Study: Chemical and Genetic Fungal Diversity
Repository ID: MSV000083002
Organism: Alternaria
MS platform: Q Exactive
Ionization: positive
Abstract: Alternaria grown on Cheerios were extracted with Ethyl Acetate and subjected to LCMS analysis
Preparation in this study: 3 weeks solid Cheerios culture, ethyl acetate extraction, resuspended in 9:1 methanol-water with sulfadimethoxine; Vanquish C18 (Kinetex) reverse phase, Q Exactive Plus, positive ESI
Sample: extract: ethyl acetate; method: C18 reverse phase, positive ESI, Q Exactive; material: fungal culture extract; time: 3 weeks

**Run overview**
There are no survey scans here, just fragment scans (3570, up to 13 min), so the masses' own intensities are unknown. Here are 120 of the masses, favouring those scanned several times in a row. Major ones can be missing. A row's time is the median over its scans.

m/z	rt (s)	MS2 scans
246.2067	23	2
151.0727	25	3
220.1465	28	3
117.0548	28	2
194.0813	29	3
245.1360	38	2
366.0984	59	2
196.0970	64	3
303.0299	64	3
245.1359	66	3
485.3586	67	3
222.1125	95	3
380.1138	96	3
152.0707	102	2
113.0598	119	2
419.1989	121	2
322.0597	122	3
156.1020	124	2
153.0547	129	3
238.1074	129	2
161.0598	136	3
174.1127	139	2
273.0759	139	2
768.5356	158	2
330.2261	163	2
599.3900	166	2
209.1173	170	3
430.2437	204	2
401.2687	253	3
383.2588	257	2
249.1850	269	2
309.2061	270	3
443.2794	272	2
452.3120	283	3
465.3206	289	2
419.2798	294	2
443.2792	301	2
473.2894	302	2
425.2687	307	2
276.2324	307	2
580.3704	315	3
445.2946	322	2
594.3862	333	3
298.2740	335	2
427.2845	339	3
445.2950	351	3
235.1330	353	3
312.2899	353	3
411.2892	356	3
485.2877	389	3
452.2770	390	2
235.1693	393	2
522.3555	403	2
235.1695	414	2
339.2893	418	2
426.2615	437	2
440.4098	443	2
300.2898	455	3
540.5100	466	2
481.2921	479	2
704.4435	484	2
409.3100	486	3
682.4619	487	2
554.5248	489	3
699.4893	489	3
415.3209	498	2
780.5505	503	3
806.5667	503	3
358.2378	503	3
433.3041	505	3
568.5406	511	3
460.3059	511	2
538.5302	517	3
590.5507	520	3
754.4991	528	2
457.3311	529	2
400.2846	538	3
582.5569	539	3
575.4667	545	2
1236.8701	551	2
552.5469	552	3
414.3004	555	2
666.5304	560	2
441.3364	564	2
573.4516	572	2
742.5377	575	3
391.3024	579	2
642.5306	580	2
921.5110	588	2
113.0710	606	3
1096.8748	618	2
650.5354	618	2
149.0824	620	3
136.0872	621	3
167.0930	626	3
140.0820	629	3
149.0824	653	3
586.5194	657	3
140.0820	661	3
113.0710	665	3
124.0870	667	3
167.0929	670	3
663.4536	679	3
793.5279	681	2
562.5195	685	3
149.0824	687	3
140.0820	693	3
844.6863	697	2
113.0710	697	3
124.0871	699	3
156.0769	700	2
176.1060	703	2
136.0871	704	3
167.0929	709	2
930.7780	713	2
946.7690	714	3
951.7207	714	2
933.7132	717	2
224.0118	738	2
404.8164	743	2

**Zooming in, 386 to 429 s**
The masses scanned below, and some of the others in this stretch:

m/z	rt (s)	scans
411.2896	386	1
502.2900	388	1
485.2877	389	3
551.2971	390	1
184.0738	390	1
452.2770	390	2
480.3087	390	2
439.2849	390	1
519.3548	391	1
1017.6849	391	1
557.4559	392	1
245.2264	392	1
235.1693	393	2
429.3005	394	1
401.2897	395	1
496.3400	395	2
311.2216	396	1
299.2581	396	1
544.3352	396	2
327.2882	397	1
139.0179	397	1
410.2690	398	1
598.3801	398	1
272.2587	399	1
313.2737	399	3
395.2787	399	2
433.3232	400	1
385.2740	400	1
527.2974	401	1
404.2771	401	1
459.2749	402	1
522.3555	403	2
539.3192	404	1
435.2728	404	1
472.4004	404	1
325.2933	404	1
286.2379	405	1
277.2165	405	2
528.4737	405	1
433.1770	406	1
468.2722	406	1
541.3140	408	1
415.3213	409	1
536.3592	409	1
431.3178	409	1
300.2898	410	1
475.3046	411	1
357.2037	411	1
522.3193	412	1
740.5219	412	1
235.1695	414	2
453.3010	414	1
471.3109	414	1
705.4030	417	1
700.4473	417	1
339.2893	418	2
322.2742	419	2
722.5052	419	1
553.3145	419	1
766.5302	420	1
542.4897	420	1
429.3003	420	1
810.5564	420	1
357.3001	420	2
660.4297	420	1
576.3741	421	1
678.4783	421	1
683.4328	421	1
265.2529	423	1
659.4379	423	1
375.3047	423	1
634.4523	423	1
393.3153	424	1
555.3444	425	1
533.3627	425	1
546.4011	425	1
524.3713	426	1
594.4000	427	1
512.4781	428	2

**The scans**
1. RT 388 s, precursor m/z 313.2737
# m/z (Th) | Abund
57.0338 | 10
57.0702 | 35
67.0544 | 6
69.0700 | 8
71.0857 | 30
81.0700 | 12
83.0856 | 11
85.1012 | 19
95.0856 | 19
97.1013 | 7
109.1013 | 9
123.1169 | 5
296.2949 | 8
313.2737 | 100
Composition C19H37O3+; not identified further.
Annotated peaks:
  313.2737: precursor
  123.1169: C9H15+ (loss of C10H22O3)
  109.1013: C8H13+
  97.1013: C7H13+
  95.0856: C7H11+
  85.1012: C6H13+
  83.0856: C6H11+
  81.0700: C6H9+
  71.0857: C5H11+
  69.0700: C5H9+
  67.0544: C5H7+
  57.0702: C4H9+
  57.0338: C3H5O+

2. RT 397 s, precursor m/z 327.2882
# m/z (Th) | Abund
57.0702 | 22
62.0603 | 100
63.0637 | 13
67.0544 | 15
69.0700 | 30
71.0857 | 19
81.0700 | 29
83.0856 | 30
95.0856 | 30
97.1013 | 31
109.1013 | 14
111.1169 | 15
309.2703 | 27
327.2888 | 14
Composition C20H39O3+; not identified further.
Annotated peaks:
  327.2888: precursor
  111.1169: C8H15+
  109.1013: C8H13+
  97.1013: C7H13+
  95.0856: C7H11+
  83.0856: C6H11+
  81.0700: C6H9+
  71.0857: C5H11+
  69.0700: C5H9+
  67.0544: C5H7+
  57.0702: C4H9+

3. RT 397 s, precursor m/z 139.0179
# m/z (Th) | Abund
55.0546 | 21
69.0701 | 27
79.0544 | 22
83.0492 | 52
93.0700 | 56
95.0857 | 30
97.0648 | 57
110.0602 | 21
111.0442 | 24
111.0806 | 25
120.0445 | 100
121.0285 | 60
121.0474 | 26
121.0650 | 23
Likely calcium adduct ion: CaC4H7N2O+. This scan alone may not settle the call.

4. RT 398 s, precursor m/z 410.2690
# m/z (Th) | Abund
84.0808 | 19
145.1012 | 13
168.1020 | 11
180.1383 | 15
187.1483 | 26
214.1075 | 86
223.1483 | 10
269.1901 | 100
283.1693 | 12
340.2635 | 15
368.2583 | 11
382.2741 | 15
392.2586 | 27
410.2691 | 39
Losses from the precursor: H2O to 392.2586, CO to 382.2741, C2H2O to 368.2583. Small ions: 145.1012 C11H13+, 84.0808 C5H10N+. Possible markers: 84.0808 (lysine or pipecolate immonium). No confident formula. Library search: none.

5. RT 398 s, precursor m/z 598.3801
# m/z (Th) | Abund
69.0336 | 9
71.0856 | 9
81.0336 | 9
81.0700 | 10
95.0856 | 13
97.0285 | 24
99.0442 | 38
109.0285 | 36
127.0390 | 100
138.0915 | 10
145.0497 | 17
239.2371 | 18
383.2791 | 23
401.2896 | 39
Tentatively alpha,alpha'-Trehalose 6-palmitate, CCCCCCCCCCCCCCCC(=O)OCC1OC(OC2OC(CO)C(O)C(O)C2O)C(O)C(O)C1O or a related isomer (C28H52O12, [M+NH4]+).
Annotated peaks:
  401.2896: C22H41O6+ (loss of C6H15NO6)
  239.2371: C16H31O+
  145.0497: C6H9O4+
  127.0390: C6H7O3+
  109.0285: C6H5O2+
  99.0442: C5H7O2+
  97.0285: C5H5O2+
  95.0856: C7H11+
  81.0700: C6H9+
  81.0336: C5H5O+
  71.0856: C5H11+
  69.0336: C4H5O+

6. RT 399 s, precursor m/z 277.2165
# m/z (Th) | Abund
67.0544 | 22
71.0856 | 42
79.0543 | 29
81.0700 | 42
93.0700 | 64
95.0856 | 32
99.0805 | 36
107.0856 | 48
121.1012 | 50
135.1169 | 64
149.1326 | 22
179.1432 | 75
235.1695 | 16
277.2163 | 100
Composition C18H29O2+; not identified further. Possibly formed in the source.
Annotated peaks:
  277.2163: precursor
  235.1695: C15H23O2+ (loss of C3H6)
  179.1432: C12H19O+ (loss of C6H10O)
  149.1326: C11H17+ (loss of C7H12O2)
  135.1169: C10H15+ (loss of C8H14O2)
  107.0856: C8H11+ (loss of C10H18O2)
  99.0805: C6H11O+ (loss of C12H18O)
  95.0856: C7H11+ (loss of C11H18O2)
  93.0700: C7H9+ (loss of C11H20O2)
  81.0700: C6H9+ (loss of C12H20O2)
  79.0543: C6H7+ (loss of C12H22O2)
  71.0856: C5H11+
  67.0544: C5H7+

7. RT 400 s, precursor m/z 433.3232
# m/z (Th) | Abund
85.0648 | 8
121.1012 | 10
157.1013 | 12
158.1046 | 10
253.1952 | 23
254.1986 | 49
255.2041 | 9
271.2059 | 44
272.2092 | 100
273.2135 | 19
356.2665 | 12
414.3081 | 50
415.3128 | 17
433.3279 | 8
Small ions: 157.1013 C12H13+, 85.0648 C5H9O+. No confident formula. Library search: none.

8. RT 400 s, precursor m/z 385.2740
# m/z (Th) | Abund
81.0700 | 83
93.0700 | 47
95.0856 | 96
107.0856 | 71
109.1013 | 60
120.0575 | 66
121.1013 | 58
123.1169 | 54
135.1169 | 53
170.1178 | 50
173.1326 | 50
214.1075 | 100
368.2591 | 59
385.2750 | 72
Small ions: 173.1326 C13H17+, 170.1178 C9H16NO2+, 135.1169 C10H15+, 123.1169 C9H15+, 109.1013 C8H13+, 107.0856 C8H11+, 95.0856 C7H11+, 93.0700 C7H9+, 81.0700 C6H9+. No confident formula. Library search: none.

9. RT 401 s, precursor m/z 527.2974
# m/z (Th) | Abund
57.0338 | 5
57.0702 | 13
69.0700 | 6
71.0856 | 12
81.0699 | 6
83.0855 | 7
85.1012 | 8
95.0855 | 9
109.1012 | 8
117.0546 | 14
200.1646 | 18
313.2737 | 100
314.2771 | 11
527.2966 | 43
Best ion formula, uncertain: C29H44NaO7+.
Annotated peaks:
  527.2966: precursor
  313.2737: C19H37O3+
  117.0546: C5H9O3+
  109.1012: C8H13+
  95.0855: C7H11+
  85.1012: C6H13+
  83.0855: C6H11+
  81.0699: C6H9+
  71.0856: C5H11+
  69.0700: C5H9+
  57.0702: C4H9+
  57.0338: C3H5O+

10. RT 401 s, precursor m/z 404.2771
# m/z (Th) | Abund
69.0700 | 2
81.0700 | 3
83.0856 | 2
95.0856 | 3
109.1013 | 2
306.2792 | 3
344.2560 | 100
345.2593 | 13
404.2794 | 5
Best ion formula, uncertain: C22H39NNaO4+.
Annotated peaks:
  404.2794: precursor
  344.2560: C20H35NNaO2+ (loss of C2H4O2)

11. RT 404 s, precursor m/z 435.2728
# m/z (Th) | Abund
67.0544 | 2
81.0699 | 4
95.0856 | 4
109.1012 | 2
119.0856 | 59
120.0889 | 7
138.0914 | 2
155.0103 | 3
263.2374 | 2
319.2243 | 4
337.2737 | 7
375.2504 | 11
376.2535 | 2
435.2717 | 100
Best ion formula, uncertain: C23H40NaO6+.
Annotated peaks:
  435.2717: precursor
  375.2504: C21H36NaO4+ (loss of C2H4O2)
  337.2737: C21H37O3+ (loss of C2H3NaO3)
  319.2243: C18H32NaO3+ (loss of C5H8O3)
  119.0856: C9H11+
  109.1012: C8H13+
  95.0856: C7H11+
  81.0699: C6H9+

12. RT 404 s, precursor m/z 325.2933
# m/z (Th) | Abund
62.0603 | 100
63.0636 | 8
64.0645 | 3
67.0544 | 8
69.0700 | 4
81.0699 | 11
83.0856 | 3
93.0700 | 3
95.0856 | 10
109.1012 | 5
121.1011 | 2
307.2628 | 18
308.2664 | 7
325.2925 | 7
Likely the lipid NAE 18:2 (C20H37NO2, [M+H]+). The selected precursor is its M+1 isotope peak.

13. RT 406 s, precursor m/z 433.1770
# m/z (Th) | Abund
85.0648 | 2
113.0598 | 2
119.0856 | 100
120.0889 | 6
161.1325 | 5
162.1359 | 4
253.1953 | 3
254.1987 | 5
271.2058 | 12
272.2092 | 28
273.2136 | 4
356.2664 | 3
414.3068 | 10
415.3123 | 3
Small ions: 161.1325 C12H17+, 119.0856 C9H11+. No confident formula. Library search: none.

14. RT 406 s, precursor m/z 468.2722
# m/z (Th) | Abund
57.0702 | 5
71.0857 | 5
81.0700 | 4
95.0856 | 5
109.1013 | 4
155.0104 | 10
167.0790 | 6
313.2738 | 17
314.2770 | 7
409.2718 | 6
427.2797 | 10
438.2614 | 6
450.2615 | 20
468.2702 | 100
C26H39NNaO5+; most likely C26H39NO5 as [M+Na]+. No structure assigned.
Annotated peaks:
  468.2702: precursor
  450.2615: C26H37NNaO4+ (loss of H2O)
  438.2614: C25H37NNaO4+ (loss of CH2O)
  409.2718: C25H38NaO3+ (loss of CHNO2)
  109.1013: C8H13+
  95.0856: C7H11+
  81.0700: C6H9+
  71.0857: C5H11+
  57.0702: C4H9+

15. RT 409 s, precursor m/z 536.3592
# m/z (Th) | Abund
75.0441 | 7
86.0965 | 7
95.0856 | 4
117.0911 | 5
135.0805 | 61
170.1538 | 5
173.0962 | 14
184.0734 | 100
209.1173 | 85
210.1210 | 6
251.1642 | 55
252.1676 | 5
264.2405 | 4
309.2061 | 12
Small ions: 135.0805 C9H11O+, 117.0911 C6H13O2+, 86.0965 C5H12N+, 75.0441 C3H7O2+. No confident formula. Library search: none.

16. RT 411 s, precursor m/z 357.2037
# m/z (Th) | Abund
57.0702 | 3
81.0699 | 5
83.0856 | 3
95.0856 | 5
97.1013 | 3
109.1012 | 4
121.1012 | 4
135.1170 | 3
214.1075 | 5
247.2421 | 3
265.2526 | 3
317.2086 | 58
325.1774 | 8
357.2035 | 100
C20H30NaO4+; most likely C20H30O4 as [M+Na]+. No structure assigned.
Annotated peaks:
  357.2035: precursor
  325.1774: C19H26NaO3+ (loss of CH4O)
  135.1170: C10H15+
  109.1012: C8H13+
  97.1013: C7H13+
  95.0856: C7H11+
  83.0856: C6H11+
  81.0699: C6H9+
  57.0702: C4H9+

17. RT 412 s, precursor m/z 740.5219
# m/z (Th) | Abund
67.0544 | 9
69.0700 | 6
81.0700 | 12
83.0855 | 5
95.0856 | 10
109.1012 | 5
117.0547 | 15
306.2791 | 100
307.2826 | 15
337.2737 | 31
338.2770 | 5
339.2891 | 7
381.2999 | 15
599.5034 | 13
Tentatively LNAPE 18:2/N-18:2, CCCCCC=CCC=CCCCCCCCC(=O)NCCOP(=O)(O)OCC(O)COC(=O)CCCCCCCC=CCC=CCCCCC or a related isomer (C41H74NO8P, [M+H]+). Class: Glycerophospholipids.
Annotated peaks:
  599.5034: C39H67O4+ (loss of C2H8NO4P)
  381.2999: C23H41O4+
  339.2891: C21H39O3+
  337.2737: C21H37O3+
  306.2791: C20H36NO+
  117.0547: C5H9O3+
  109.1012: C8H13+
  95.0856: C7H11+
  83.0855: C6H11+
  81.0700: C6H9+
  69.0700: C5H9+
  67.0544: C5H7+

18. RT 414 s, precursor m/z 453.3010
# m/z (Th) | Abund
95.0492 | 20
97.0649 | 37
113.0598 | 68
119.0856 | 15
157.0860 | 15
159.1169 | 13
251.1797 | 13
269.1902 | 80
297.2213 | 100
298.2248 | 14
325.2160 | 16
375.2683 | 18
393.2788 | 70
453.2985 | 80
Best ion formula, uncertain: C29H41O4+. This scan alone may not settle the call.
Annotated peaks:
  453.2985: precursor
  393.2788: C27H37O2+ (loss of C2H4O2)
  375.2683: C27H35O+ (loss of C2H6O3)
  325.2160: C22H29O2+ (loss of C7H12O2)
  297.2213: C21H29O+ (loss of C8H12O3)
  269.1902: C19H25O+ (loss of C10H16O3)
  251.1797: C19H23+
  159.1169: C12H15+
  157.0860: C8H13O3+
  119.0856: C9H11+
  113.0598: C6H9O2+
  97.0649: C6H9O+
  95.0492: C6H7O+

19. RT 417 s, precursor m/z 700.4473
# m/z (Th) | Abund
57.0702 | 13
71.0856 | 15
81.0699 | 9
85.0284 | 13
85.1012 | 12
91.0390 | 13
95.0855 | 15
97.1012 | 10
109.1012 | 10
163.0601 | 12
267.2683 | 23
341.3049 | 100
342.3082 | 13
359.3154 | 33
Best ion formula, uncertain: C33H66NO14+.
Annotated peaks:
  359.3154: C21H43O4+
  341.3049: C21H41O3+
  267.2683: C18H35O+
  163.0601: C6H11O5+
  109.1012: C8H13+
  97.1012: C7H13+
  95.0855: C7H11+
  91.0390: C3H7O3+
  85.1012: C6H13+
  85.0284: C4H5O2+
  81.0699: C6H9+
  71.0856: C5H11+
  57.0702: C4H9+

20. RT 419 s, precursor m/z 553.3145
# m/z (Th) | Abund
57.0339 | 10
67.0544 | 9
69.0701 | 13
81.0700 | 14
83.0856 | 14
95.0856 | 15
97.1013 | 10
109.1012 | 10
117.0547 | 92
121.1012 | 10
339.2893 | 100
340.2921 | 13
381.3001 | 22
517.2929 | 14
C26H50O10P+; most likely C26H49O10P as [M+H]+. No structure assigned.
Annotated peaks:
  517.2929: C26H46O8P+ (loss of 2 H2O)
  381.3001: C23H41O4+ (loss of C3H9O6P)
  339.2893: C21H39O3+
  117.0547: C5H9O3+
  109.1012: C8H13+
  97.1013: C7H13+
  95.0856: C7H11+
  83.0856: C6H11+
  81.0700: C6H9+
  69.0701: C5H9+
  67.0544: C5H7+
  57.0339: C3H5O+

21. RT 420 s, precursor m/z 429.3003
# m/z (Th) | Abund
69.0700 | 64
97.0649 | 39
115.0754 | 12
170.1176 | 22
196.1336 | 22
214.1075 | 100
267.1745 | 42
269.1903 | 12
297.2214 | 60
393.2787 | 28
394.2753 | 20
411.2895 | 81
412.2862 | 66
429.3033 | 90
Losses from the precursor: H2O to 411.2895, 2 H2O to 393.2787. Small ions: 170.1176 C9H16NO2+, 115.0754 C6H11O2+, 97.0649 C6H9O+, 69.0700 C5H9+. No confident formula. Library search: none.

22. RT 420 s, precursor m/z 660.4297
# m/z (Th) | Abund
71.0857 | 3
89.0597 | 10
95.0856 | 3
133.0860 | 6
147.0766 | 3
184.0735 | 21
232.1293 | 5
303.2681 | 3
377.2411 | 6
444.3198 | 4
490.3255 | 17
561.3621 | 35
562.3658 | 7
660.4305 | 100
Small ions: 147.0766 C5H11N2O3+, 133.0860 C6H13O3+, 95.0856 C7H11+, 89.0597 C4H9O2+, 71.0857 C5H11+. Possible markers: 133.0860 (polyethylene glycol unit), 89.0597 (polyethylene glycol unit). No confident formula. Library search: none.

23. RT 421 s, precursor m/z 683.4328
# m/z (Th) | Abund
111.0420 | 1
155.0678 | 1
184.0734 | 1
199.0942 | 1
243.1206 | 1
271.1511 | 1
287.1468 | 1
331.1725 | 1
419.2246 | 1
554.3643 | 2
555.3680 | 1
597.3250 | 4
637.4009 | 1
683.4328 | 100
Tentatively CCCCCCCCCc1ccc(OCCOCCOCCOCCOCCOCCOCCOCCOCCOCCO)cc1 or a related isomer (C35H64O11, [M+Na]+). Another ion of the same compound would help confirm this.
Annotated peaks:
  683.4328: precursor
  597.3250: C29H50NaO11+ (loss of C6H14)
  419.2246: C18H36NaO9+
  331.1725: C14H28NaO7+
  287.1468: C12H24NaO6+
  271.1511: C12H24NaO5+
  243.1206: C10H20NaO5+
  199.0942: C8H16NaO4+
  155.0678: C6H12NaO3+
  111.0420: C4H8NaO2+

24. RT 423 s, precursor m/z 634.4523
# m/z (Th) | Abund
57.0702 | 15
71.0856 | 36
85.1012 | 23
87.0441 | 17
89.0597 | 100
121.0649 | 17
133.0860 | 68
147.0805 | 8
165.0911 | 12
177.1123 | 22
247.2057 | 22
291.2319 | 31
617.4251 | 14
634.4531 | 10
Putatively Nonoxynol-9 (C33H60O10, [M+NH4]+): O(CCOCCOCCOCCOCCOCCO)CCOCCOCCOc1ccc(CCCCCCCCC)cc1.
Annotated peaks:
  634.4531: precursor
  617.4251: C33H61O10+ (loss of NH3)
  291.2319: C19H31O2+ (piece *CCOCCOc1ccc(CCCCCCCCC)cc1)
  247.2057: C17H27O+ (piece *CCOc1ccc(CCCCCCCCC)cc1)
  177.1123: C8H17O4+ (piece *CCOCCOCCOCCO)
  165.0911: C10H13O2+
  147.0805: C10H11O+
  133.0860: C6H13O3+ (piece *CCOCCOCCO)
  121.0649: C8H9O+
  89.0597: C4H9O2+ (piece *CCOCCO)
  87.0441: C4H7O2+
  85.1012: C6H13+ (piece *CCCCCC)
  71.0856: C5H11+ (piece *CCCCC)
  57.0702: C4H9+ (piece *CCCC)

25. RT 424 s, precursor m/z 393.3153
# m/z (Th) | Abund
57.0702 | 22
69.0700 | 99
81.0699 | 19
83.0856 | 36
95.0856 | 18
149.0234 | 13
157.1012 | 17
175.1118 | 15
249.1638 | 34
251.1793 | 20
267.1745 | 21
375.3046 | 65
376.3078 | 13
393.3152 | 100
Composition C28H41O+; not identified further.
Annotated peaks:
  393.3152: precursor
  375.3046: C28H39+ (loss of H2O)
  267.1745: C19H23O+ (loss of C9H18)
  251.1793: C19H23+ (loss of C9H18O)
  249.1638: C19H21+ (loss of C9H20O)
  175.1118: C12H15O+
  157.1012: C12H13+
  95.0856: C7H11+
  83.0856: C6H11+
  81.0699: C6H9+
  69.0700: C5H9+
  57.0702: C4H9+

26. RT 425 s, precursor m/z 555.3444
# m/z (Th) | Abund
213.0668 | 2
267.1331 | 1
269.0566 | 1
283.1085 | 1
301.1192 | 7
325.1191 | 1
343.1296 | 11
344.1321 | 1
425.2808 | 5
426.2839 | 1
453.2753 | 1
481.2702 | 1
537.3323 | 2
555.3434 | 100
C27H52N2NaO6S+; most likely C27H52N2O6S as [M+Na]+. No structure assigned.
Annotated peaks:
  555.3434: precursor
  537.3323: C27H50N2NaO5S+ (loss of H2O)
  481.2702: C23H42N2NaO5S+ (loss of C4H10O)
  453.2753: C22H42N2NaO4S+ (loss of C5H10O2)
  425.2808: C21H42N2NaO3S+ (loss of C6H10O3)
  343.1296: C13H24N2NaO5S+
  325.1191: C13H22N2NaO4S+
Possible structures for C27H52N2O6S [M+Na]+ (probability):
  CCCCCCCCCCCCCC(O)CC(=O)SCCNC(=O)CCNC(=O)C(O)C(C)(C)CO (in silico) 0.09
  CC(C)CCCCCCCCCCC(O)CC(=O)SCCNC(=O)CCNC(=O)C(O)C(C)(C)CO (in silico) 0.03
  something else 0.88

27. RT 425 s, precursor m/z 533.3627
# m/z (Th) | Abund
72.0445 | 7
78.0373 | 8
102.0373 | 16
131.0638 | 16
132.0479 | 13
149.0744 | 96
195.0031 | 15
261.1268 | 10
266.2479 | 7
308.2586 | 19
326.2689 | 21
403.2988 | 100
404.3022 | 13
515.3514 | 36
Comes out with scan 26, and the two masses fit one molecule, C27H52N2O6S, as [M+Na]+ there and [M+H]+ here. That would make the ion C27H53N2O6S+.
Annotated peaks:
  515.3514: C27H51N2O5S+ (loss of H2O)
  403.2988: C21H43N2O3S+ (loss of C6H10O3)
  326.2689: C19H36NO3+
  308.2586: C19H34NO2+
  266.2479: C17H32NO+
  149.0744: C5H13N2OS+
  132.0479: C5H10NOS+
  131.0638: C5H11N2S+
  102.0373: C4H8NS+
  78.0373: C2H8NS+
  72.0445: C3H6NO+

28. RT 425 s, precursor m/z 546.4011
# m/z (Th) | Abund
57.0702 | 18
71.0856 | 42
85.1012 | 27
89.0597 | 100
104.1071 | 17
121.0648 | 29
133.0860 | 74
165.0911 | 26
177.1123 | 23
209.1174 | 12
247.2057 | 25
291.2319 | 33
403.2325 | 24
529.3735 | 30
Composition C29H56NO8+; not identified further.
Annotated peaks:
  529.3735: C29H53O8+ (loss of NH3)
  403.2325: C20H35O8+ (loss of C9H21N)
  291.2319: C19H31O2+
  247.2057: C17H27O+
  209.1174: C12H17O3+
  165.0911: C10H13O2+
  121.0648: C8H9O+
  85.1012: C6H13+
  71.0856: C5H11+
  57.0702: C4H9+

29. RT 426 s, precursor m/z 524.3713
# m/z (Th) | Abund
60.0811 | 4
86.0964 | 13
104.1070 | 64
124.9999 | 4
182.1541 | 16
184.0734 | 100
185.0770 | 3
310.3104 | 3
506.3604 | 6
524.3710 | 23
[M+H]+ of LPC 18:0, C26H54NO7P (rule-based lipid annotation).
Annotated peaks:
  524.3710: precursor
  506.3604: C26H53NO6P+ (loss of H2O)
  184.0734: C5H15NO4P+
  182.1541: C11H20NO+
  124.9999: C2H6O4P+
  104.1070: C5H14NO+
  86.0964: C5H12N+
  60.0811: C3H10N+

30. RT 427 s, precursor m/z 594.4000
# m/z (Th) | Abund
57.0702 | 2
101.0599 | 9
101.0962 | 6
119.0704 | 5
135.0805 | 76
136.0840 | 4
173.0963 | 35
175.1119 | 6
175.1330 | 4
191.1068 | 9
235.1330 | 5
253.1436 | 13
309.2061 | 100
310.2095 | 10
C33H56NO8+; most likely C33H52O8 as [M+NH4]+. No structure assigned. Class: Benzene and substituted derivatives.
Annotated peaks:
  309.2061: C18H29O4+
  253.1436: C14H21O4+
  235.1330: C14H19O3+
  191.1068: C12H15O2+
  175.1330: C9H19O3+
  175.1119: C12H15O+
  173.0963: C12H13O+
  135.0805: C9H11O+
  119.0704: C5H11O3+
  101.0962: C6H13O+
  101.0599: C5H9O2+
Possible structures for C33H52O8 [M+NH4]+ (probability):
  CCCCOCCOCC(O)COc1ccc(C(C)(C)c2ccc(OCC(O)COCCOCCCC)cc2)cc1 (in silico) 0.21
  something else 0.79

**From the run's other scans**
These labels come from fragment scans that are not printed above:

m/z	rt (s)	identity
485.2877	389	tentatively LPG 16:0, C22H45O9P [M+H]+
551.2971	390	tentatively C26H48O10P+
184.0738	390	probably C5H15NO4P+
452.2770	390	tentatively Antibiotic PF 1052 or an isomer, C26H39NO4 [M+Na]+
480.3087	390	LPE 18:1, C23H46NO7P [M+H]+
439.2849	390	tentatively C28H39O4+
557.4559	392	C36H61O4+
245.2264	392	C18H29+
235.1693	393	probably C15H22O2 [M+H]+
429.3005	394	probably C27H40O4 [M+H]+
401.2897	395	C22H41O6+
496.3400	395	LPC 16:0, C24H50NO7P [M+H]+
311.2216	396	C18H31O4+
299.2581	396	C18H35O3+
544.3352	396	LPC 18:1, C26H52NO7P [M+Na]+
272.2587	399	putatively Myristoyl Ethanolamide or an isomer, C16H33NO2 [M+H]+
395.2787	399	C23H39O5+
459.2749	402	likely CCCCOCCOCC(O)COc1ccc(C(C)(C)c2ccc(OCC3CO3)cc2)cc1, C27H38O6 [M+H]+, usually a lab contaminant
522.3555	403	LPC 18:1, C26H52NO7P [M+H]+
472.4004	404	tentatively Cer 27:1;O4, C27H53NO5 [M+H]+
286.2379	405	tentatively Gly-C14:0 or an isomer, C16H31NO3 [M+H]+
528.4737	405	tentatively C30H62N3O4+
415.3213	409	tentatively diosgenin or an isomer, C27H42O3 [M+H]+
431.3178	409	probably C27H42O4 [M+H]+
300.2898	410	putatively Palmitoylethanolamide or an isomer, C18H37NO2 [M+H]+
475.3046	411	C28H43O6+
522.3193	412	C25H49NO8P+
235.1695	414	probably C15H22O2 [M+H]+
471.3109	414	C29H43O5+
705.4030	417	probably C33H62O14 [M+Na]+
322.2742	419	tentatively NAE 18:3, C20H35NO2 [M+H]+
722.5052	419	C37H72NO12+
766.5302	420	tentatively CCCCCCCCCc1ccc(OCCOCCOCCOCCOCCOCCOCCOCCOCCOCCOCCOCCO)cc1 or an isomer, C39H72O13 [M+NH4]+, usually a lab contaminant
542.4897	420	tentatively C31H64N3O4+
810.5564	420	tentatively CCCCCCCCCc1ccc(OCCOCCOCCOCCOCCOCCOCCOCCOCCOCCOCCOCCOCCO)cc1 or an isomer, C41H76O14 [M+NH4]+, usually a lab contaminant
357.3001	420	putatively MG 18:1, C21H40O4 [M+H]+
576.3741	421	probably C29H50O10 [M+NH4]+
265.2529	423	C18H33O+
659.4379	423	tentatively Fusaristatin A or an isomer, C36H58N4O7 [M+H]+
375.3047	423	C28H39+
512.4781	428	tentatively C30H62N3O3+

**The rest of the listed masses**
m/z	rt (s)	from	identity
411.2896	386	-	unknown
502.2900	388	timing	probably [M+Na]+ of the molecule that gives 480.3087 (LPE 18:1)
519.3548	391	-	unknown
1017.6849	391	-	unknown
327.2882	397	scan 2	C20H39O3+
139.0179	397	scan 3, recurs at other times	probably a calcium adduct ion (perhaps background, or a peak's tail)
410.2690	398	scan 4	unknown
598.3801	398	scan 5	tentatively alpha,alpha'-Trehalose 6-palmitate or an isomer, C28H52O12 [M+NH4]+
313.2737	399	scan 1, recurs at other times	C19H37O3+ (perhaps background, or a peak's tail)
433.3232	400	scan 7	unknown
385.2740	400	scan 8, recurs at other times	unknown (perhaps background, or a peak's tail)
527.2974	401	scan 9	tentatively C29H44NaO7+
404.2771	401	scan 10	tentatively C22H39NNaO4+
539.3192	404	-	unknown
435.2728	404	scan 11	tentatively C23H40NaO6+
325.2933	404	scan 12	perhaps an isotope peak of C20H38NO2+
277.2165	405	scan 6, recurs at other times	C18H29O2+ (perhaps background, or a peak's tail)
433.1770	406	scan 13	unknown
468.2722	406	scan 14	probably C26H39NO5 [M+Na]+
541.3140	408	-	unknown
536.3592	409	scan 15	unknown
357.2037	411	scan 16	probably C20H30O4 [M+Na]+
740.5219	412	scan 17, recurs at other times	tentatively LNAPE 18:2/N-18:2 or an isomer, C41H74NO8P [M+H]+ (perhaps background, or a peak's tail)
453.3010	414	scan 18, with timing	tentatively C29H41O4+, though it may just be [M+Na]+ of the molecule that gives 431.3178 (C27H42O4)
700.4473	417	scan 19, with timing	probably [M+NH4]+ of the molecule that gives 705.4030 (C33H62O14)
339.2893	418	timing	probably [M+H-H2O]+ of the molecule that gives 357.3001 (putatively MG 18:1)
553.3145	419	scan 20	probably C26H49O10P [M+H]+
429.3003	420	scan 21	unknown
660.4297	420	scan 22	unknown
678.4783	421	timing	probably [M+NH4]+ of the molecule that gives 683.4328 (C35H64O11), usually a lab contaminant
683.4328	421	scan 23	tentatively CCCCCCCCCc1ccc(OCCOCCOCCOCCOCCOCCOCCOCCOCCOCCO)cc1 or an isomer, C35H64O11 [M+Na]+, usually a lab contaminant
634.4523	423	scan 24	putatively Nonoxynol-9, C33H60O10 [M+NH4]+, usually a lab contaminant
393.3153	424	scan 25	C28H41O+
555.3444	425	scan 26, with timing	probably [M+Na]+ of the molecule that gives 533.3627 (C27H52N2O6S)
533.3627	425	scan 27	probably C27H52N2O6S [M+H]+
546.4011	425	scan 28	C29H56NO8+
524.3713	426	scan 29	LPC 18:0, C26H54NO7P [M+H]+
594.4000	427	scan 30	probably C33H52O8 [M+NH4]+

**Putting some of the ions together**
- At 390 s, 2 masses probably come from one molecule, LPE 18:1 (C23H46NO7P): 480.3087 [M+H]+ and 502.2900 [M+Na]+.
- At 417 s, 2 masses probably come from one molecule, C33H62O14: 705.4030 [M+Na]+ and 700.4473 [M+NH4]+.
- At 420 s, 2 masses probably come from one molecule, putatively MG 18:1 (C21H40O4): 357.3001 [M+H]+ and 339.2893 [M+H-H2O]+.
- At 421 s, 2 masses probably come from one molecule, tentatively CCCCCCCCCc1ccc(OCCOCCOCCOCCOCCOCCOCCOCCOCCOCCO)cc1 or an isomer (C35H64O11), usually a lab contaminant: 683.4328 [M+Na]+ and 678.4783 [M+NH4]+.
- At 425 s, 2 masses probably come from one molecule, C27H52N2O6S: 533.3627 [M+H]+ and 555.3444 [M+Na]+.